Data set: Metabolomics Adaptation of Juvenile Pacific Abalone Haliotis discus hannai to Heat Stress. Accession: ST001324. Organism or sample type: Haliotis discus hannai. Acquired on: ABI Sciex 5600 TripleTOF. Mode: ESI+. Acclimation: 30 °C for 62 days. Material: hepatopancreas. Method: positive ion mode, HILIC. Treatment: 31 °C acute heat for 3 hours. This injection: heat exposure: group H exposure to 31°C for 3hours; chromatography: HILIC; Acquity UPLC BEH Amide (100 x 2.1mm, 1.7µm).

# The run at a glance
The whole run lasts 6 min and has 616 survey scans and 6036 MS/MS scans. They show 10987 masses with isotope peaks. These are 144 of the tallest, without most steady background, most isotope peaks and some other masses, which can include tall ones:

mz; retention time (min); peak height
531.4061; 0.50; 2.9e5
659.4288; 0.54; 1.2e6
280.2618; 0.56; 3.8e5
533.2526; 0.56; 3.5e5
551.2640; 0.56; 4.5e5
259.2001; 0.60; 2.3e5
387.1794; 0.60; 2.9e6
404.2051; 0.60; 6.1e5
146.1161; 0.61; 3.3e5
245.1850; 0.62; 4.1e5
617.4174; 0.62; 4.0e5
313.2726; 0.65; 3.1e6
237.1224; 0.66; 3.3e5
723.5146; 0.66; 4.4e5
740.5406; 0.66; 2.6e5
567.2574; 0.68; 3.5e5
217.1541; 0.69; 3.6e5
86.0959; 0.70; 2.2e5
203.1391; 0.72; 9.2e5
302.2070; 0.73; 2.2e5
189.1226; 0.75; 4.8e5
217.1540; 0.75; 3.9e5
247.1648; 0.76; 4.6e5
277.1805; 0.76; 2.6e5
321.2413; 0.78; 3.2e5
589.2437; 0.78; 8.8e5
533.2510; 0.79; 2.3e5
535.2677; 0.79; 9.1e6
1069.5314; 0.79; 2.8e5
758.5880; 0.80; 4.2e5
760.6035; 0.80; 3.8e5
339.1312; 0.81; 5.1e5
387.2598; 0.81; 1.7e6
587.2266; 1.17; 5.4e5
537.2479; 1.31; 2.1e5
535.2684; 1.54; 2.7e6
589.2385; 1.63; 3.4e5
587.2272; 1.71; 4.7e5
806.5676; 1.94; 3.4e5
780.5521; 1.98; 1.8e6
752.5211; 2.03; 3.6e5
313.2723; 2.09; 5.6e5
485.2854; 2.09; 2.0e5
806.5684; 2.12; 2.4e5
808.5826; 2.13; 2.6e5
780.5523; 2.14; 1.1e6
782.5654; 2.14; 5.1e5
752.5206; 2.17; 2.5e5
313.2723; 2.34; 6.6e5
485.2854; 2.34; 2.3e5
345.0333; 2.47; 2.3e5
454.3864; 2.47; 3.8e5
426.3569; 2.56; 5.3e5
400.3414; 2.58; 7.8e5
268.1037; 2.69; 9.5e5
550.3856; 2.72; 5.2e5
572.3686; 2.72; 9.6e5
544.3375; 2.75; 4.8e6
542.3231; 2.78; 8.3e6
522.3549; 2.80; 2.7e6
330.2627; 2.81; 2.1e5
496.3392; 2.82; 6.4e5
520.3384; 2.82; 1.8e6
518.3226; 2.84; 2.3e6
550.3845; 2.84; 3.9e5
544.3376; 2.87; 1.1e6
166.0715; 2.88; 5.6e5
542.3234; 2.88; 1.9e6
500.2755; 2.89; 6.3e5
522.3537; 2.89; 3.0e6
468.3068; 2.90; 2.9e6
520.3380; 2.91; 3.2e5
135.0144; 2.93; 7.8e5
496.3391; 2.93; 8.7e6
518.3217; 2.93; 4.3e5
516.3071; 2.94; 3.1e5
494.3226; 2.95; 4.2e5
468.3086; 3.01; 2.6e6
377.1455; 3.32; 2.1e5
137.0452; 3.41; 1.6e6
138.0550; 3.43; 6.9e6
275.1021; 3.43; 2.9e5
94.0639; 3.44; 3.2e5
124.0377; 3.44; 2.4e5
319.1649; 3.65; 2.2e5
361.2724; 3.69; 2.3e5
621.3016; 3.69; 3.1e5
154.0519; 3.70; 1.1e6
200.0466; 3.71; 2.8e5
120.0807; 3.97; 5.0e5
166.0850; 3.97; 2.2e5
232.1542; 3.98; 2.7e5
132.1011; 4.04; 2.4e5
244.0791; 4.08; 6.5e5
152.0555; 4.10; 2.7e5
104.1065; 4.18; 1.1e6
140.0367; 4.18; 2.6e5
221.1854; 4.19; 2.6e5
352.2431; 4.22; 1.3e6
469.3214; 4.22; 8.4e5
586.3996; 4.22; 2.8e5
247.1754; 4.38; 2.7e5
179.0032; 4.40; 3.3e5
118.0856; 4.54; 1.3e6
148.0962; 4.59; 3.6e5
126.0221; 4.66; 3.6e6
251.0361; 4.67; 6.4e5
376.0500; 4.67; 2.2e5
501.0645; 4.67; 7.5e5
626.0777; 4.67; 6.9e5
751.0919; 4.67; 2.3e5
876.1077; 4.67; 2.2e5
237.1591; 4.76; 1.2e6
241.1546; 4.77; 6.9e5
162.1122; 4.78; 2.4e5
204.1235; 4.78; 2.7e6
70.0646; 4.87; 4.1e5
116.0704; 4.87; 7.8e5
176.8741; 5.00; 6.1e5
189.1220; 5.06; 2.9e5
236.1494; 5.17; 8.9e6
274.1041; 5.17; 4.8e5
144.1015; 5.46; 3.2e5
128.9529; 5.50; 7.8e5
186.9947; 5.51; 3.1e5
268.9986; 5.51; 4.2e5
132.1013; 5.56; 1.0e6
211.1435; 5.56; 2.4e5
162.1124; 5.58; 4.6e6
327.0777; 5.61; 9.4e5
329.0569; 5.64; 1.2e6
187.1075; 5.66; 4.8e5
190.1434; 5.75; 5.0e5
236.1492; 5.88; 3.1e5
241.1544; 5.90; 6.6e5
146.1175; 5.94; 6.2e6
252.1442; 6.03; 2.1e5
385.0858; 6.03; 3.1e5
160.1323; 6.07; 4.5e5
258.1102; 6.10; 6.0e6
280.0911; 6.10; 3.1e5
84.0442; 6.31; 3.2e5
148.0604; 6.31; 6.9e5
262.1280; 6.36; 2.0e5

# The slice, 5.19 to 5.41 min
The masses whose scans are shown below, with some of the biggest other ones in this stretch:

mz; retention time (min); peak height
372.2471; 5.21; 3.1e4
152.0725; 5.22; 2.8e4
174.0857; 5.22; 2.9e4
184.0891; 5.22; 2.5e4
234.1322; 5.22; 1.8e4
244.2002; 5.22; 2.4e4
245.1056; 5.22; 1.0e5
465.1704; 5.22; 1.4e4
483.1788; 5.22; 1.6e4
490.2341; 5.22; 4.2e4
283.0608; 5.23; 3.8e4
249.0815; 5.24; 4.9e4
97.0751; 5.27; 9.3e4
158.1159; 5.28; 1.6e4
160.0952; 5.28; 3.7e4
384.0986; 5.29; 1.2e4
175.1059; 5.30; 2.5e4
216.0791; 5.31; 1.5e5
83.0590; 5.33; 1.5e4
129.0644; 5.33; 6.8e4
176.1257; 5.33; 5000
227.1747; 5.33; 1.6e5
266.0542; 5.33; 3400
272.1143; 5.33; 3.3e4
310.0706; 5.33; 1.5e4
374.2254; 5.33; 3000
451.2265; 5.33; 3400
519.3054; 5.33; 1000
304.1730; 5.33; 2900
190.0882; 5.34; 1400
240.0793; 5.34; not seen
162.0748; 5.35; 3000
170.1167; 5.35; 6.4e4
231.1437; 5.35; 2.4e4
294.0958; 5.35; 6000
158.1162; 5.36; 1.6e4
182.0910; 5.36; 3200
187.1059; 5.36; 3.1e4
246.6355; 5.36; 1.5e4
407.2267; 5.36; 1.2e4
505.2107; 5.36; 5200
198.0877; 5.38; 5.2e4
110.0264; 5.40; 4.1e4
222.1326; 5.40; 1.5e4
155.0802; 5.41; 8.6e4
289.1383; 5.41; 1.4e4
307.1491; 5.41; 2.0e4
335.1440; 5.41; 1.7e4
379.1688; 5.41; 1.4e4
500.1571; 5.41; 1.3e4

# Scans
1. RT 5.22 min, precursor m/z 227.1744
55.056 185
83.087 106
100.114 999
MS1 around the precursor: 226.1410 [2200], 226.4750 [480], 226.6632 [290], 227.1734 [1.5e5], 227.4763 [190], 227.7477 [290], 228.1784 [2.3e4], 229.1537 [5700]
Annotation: Ion C12H23N2O2+, likely [M+H]+ of C12H22N2O2; structure open. Confidence 0.81.
Peak assignments:
100.114 C6H14N+ (loss of C6H9NO2)
83.087 C6H11+ (loss of C6H12N2O2)

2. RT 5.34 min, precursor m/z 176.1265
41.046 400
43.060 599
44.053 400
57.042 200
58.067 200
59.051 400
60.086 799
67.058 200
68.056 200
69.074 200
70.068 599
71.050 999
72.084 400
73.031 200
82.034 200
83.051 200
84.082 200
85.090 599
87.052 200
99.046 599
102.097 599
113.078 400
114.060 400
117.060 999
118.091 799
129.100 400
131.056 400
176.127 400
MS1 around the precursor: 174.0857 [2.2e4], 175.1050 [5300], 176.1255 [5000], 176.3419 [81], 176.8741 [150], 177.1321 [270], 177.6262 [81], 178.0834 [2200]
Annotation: Best ion formula, uncertain: C8H18NO3+. Another ion of the same compound would help confirm this. Much of the strong signal is not assigned to this ion.

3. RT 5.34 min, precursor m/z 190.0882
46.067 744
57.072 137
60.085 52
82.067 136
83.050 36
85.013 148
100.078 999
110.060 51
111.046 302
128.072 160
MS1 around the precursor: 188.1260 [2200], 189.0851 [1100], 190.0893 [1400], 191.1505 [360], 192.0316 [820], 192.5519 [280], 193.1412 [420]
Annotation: Small ions: 82.067 C5H8N+. No confident formula. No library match.

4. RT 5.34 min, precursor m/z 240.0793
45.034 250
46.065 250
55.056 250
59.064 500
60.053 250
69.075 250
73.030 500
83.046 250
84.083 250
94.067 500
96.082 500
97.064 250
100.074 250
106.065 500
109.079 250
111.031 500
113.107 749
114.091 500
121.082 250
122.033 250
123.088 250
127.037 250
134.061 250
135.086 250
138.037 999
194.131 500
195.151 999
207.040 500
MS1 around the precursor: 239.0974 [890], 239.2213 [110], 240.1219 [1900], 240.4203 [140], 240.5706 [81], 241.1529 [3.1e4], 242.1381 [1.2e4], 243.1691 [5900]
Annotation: Small ions: 113.107 C6H13N2+, 96.082 C6H10N+, 94.067 C6H8N+, 84.083 C5H10N+, 73.030 C3H5O2+, 46.065 C2H8N+, 45.034 C2H5O+. Commonly read as 84.083 (lysine or pipecolate immonium), though other structures fit. No confident formula. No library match.

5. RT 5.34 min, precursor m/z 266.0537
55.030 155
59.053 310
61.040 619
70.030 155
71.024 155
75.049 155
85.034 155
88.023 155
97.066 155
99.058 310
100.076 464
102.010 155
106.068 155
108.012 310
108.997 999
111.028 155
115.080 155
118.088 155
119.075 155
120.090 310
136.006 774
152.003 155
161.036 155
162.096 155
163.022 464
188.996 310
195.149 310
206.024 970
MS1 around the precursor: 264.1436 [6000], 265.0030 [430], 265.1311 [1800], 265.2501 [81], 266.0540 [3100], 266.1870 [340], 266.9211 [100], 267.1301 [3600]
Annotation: Small ions: 118.088 C5H12NO2+, 71.024 C2H3N2O+, 70.030 C3H4NO+, 55.030 C2H3N2+. Candidate ion formulas, none certain: C7H13N3O6P+, score 0.19. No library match.

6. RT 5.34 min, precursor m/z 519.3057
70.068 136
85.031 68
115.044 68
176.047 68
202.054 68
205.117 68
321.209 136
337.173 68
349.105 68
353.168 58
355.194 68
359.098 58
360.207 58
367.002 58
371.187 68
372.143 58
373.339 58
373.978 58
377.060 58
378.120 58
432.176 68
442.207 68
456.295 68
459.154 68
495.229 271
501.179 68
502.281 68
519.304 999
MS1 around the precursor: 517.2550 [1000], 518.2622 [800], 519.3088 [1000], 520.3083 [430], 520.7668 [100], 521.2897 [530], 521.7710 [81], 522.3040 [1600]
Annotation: Neutral losses: NH3 to 502.281. No confident formula. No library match.

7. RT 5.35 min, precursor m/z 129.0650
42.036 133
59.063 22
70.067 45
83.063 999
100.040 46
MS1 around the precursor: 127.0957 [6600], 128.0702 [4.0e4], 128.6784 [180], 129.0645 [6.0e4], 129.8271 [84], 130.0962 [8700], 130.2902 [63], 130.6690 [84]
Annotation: Composition C5H9N2O2+; not identified further. Possibly formed in the source.

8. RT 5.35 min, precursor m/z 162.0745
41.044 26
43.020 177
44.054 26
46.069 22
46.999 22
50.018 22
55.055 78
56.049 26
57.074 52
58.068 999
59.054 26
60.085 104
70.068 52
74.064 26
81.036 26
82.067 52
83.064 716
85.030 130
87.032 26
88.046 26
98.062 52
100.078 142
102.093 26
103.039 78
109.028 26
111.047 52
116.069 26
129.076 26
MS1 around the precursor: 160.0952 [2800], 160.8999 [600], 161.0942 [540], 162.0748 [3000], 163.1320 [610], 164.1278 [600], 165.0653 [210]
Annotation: Small ions: 103.039 C4H7O3+. No confident formula. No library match.

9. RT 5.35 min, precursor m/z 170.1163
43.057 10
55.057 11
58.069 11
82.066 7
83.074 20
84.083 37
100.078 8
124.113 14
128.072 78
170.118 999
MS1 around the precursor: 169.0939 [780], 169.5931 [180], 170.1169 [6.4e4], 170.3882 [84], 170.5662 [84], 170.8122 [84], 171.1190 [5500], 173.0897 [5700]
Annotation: Ion C9H16NO2+, likely [M+H]+ of C9H15NO2; structure open. Confidence 0.90.
Peak assignments:
170.118 precursor
128.072 C6H10NO2+ (loss of C3H6)
124.113 C8H14N+ (loss of CH2O2)
100.078 C5H10NO+ (loss of C4H6O)
84.083 C5H10N+ (loss of C4H6O2)
82.066 C5H8N+ (loss of C4H8O2)

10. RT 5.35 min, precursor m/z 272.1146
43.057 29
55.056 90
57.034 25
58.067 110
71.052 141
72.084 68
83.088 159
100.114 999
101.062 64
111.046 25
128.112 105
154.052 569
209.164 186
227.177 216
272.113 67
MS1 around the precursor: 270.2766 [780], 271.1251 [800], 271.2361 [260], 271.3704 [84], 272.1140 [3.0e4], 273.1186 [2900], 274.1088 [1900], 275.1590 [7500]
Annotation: Small ions: 100.114 C6H14N+, 58.067 C3H8N+. Candidate ion formulas, none certain: C9H22NO6S+, score 0.14. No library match.

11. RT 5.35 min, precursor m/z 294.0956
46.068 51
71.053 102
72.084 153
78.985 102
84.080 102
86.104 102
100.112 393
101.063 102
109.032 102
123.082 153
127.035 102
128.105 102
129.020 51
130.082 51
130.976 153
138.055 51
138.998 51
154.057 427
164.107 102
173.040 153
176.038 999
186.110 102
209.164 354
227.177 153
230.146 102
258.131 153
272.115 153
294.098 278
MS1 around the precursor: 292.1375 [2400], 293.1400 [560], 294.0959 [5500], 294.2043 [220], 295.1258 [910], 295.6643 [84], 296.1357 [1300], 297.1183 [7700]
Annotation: Small ions: 100.112 C6H14N+, 84.080 C5H10N+. No confident formula. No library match.

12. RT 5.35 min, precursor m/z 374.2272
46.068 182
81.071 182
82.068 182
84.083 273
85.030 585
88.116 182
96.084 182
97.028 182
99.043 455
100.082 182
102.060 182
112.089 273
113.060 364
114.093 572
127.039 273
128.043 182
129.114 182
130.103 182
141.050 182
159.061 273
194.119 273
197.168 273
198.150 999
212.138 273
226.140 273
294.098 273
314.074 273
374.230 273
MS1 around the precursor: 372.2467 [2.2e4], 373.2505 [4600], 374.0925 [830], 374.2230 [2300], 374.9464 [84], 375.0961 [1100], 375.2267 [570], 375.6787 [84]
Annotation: Small ions: 85.030 C4H5O2+, 84.083 C5H10N+, 81.071 C6H9+. Commonly read as 84.083 (lysine or pipecolate immonium), though other structures fit. Candidate ion formulas, none certain: C17H32N3O6+, score 0.11. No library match.

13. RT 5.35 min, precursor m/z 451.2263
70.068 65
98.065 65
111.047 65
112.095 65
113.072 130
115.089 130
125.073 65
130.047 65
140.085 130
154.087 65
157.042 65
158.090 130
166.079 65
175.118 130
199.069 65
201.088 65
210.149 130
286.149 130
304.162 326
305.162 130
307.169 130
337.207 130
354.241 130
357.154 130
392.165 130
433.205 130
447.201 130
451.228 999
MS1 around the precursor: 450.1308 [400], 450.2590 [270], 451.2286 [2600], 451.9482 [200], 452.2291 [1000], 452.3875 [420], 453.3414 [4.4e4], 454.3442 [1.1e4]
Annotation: Small ions: 115.089 C5H11N2O+. No confident formula. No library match.

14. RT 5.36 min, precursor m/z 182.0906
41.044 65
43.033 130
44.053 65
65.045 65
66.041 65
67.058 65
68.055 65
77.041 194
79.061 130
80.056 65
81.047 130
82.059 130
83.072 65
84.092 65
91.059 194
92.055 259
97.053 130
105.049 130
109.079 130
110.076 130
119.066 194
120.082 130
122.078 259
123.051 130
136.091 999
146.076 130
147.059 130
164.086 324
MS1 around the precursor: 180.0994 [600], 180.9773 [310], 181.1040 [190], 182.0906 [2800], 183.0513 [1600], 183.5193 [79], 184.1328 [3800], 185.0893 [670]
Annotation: Best ion formula, uncertain: C8H12N3O2+. This spectrum alone may not be enough to confirm it. Much of the strong signal is not assigned to this ion.

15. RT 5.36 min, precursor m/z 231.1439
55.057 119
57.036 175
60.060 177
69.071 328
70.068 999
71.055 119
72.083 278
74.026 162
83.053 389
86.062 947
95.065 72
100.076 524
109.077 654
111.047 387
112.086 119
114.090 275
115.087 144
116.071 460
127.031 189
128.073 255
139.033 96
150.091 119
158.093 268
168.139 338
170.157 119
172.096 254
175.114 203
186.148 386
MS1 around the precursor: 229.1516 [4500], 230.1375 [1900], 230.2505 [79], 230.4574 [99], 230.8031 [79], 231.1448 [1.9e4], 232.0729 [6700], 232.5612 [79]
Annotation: Best ion formula, uncertain: C9H19N4O3+. This spectrum alone may not be enough to confirm it. Confidence 0.76.
Peak assignments:
158.093 C6H12N3O2+ (loss of C3H7NO)
116.071 C5H10NO2+ (loss of C4H9N3O)
115.087 C5H11N2O+ (loss of C4H8N2O2)
109.077 C6H9N2+ (loss of C3H10N2O3)
100.076 C5H10NO+ (loss of C4H9N3O2)
86.062 C4H8NO+ (loss of C5H11N3O2)
72.083 C4H10N+ (loss of C5H9N3O3)
69.071 C5H9+ (loss of C4H10N4O3)

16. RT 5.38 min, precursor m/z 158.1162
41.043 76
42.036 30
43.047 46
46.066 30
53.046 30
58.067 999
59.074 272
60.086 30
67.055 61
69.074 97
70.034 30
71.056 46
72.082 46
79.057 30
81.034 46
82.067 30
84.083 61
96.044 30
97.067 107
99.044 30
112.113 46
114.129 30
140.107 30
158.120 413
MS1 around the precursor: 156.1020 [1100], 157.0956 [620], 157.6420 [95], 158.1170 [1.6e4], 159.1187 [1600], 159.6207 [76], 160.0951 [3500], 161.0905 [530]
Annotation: Composition C8H16NO2+; not identified further. Confidence 0.97.
Peak assignments:
158.120 precursor
112.113 C7H14N+ (loss of CH2O2)
97.067 C6H9O+ (loss of C2H7NO)
84.083 C5H10N+ (loss of C3H6O2)
81.034 C5H5O+
72.082 C4H10N+ (loss of C4H6O2)
67.055 C5H7+ (loss of C3H9NO2)
58.067 C3H8N+ (loss of C5H8O2)

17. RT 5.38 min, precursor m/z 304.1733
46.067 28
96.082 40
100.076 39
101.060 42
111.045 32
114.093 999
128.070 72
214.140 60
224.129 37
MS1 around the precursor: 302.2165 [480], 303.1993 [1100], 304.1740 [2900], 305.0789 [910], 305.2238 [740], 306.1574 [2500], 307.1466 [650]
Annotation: Best ion formula, uncertain: C14H26NO6+. This spectrum alone may not be enough to confirm it. Confidence 0.69.
Peak assignments:
128.070 C6H10NO2+ (loss of C8H16O4)
114.093 C6H12NO+ (loss of C8H14O5)
101.060 C5H9O2+
96.082 C6H10N+

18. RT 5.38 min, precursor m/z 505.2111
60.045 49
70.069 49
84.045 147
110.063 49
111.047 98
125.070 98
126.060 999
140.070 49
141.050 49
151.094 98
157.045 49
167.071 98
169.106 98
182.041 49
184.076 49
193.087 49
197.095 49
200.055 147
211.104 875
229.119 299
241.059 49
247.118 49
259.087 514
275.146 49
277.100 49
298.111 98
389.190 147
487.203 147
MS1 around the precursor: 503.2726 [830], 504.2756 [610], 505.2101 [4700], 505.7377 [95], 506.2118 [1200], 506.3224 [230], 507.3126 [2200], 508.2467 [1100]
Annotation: Neutral losses: H2O to 487.203. Small ions: 84.045 C4H6NO+. No confident formula. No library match.

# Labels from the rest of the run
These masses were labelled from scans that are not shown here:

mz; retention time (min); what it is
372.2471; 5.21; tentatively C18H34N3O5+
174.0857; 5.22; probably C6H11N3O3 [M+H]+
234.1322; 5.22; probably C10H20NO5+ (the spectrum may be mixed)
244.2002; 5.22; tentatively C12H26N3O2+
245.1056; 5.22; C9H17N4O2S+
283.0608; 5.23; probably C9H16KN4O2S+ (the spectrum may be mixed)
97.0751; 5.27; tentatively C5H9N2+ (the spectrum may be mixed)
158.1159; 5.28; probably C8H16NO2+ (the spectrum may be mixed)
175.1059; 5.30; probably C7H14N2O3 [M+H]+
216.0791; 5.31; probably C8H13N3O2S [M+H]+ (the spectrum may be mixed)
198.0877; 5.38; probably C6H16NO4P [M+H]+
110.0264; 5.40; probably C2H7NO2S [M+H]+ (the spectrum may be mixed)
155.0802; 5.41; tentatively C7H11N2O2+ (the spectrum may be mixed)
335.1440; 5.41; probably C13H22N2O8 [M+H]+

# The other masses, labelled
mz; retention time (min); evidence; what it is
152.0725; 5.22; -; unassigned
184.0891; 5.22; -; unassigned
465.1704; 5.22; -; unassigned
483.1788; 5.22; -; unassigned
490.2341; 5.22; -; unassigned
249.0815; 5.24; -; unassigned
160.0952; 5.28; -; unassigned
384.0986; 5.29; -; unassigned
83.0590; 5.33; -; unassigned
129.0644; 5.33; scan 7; probably C5H9N2O2+
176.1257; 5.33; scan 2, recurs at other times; tentatively C8H18NO3+ (the spectrum may be mixed) (perhaps background, or a peak's tail)
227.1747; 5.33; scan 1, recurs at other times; probably C12H22N2O2 [M+H]+ (perhaps background, or a peak's tail)
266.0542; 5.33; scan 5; unassigned
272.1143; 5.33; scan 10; unassigned
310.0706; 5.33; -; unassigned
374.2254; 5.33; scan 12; unassigned
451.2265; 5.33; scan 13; unassigned
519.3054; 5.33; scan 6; unassigned
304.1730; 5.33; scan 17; tentatively C14H26NO6+
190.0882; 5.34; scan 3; unassigned
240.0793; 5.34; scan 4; unassigned
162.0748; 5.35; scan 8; unassigned
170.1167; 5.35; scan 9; probably C9H15NO2 [M+H]+
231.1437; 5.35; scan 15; tentatively C9H19N4O3+
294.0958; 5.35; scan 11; unassigned
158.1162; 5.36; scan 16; C8H16NO2+
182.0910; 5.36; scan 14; tentatively C8H12N3O2+ (the spectrum may be mixed)
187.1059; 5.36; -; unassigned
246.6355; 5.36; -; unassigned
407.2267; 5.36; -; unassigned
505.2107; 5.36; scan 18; unassigned
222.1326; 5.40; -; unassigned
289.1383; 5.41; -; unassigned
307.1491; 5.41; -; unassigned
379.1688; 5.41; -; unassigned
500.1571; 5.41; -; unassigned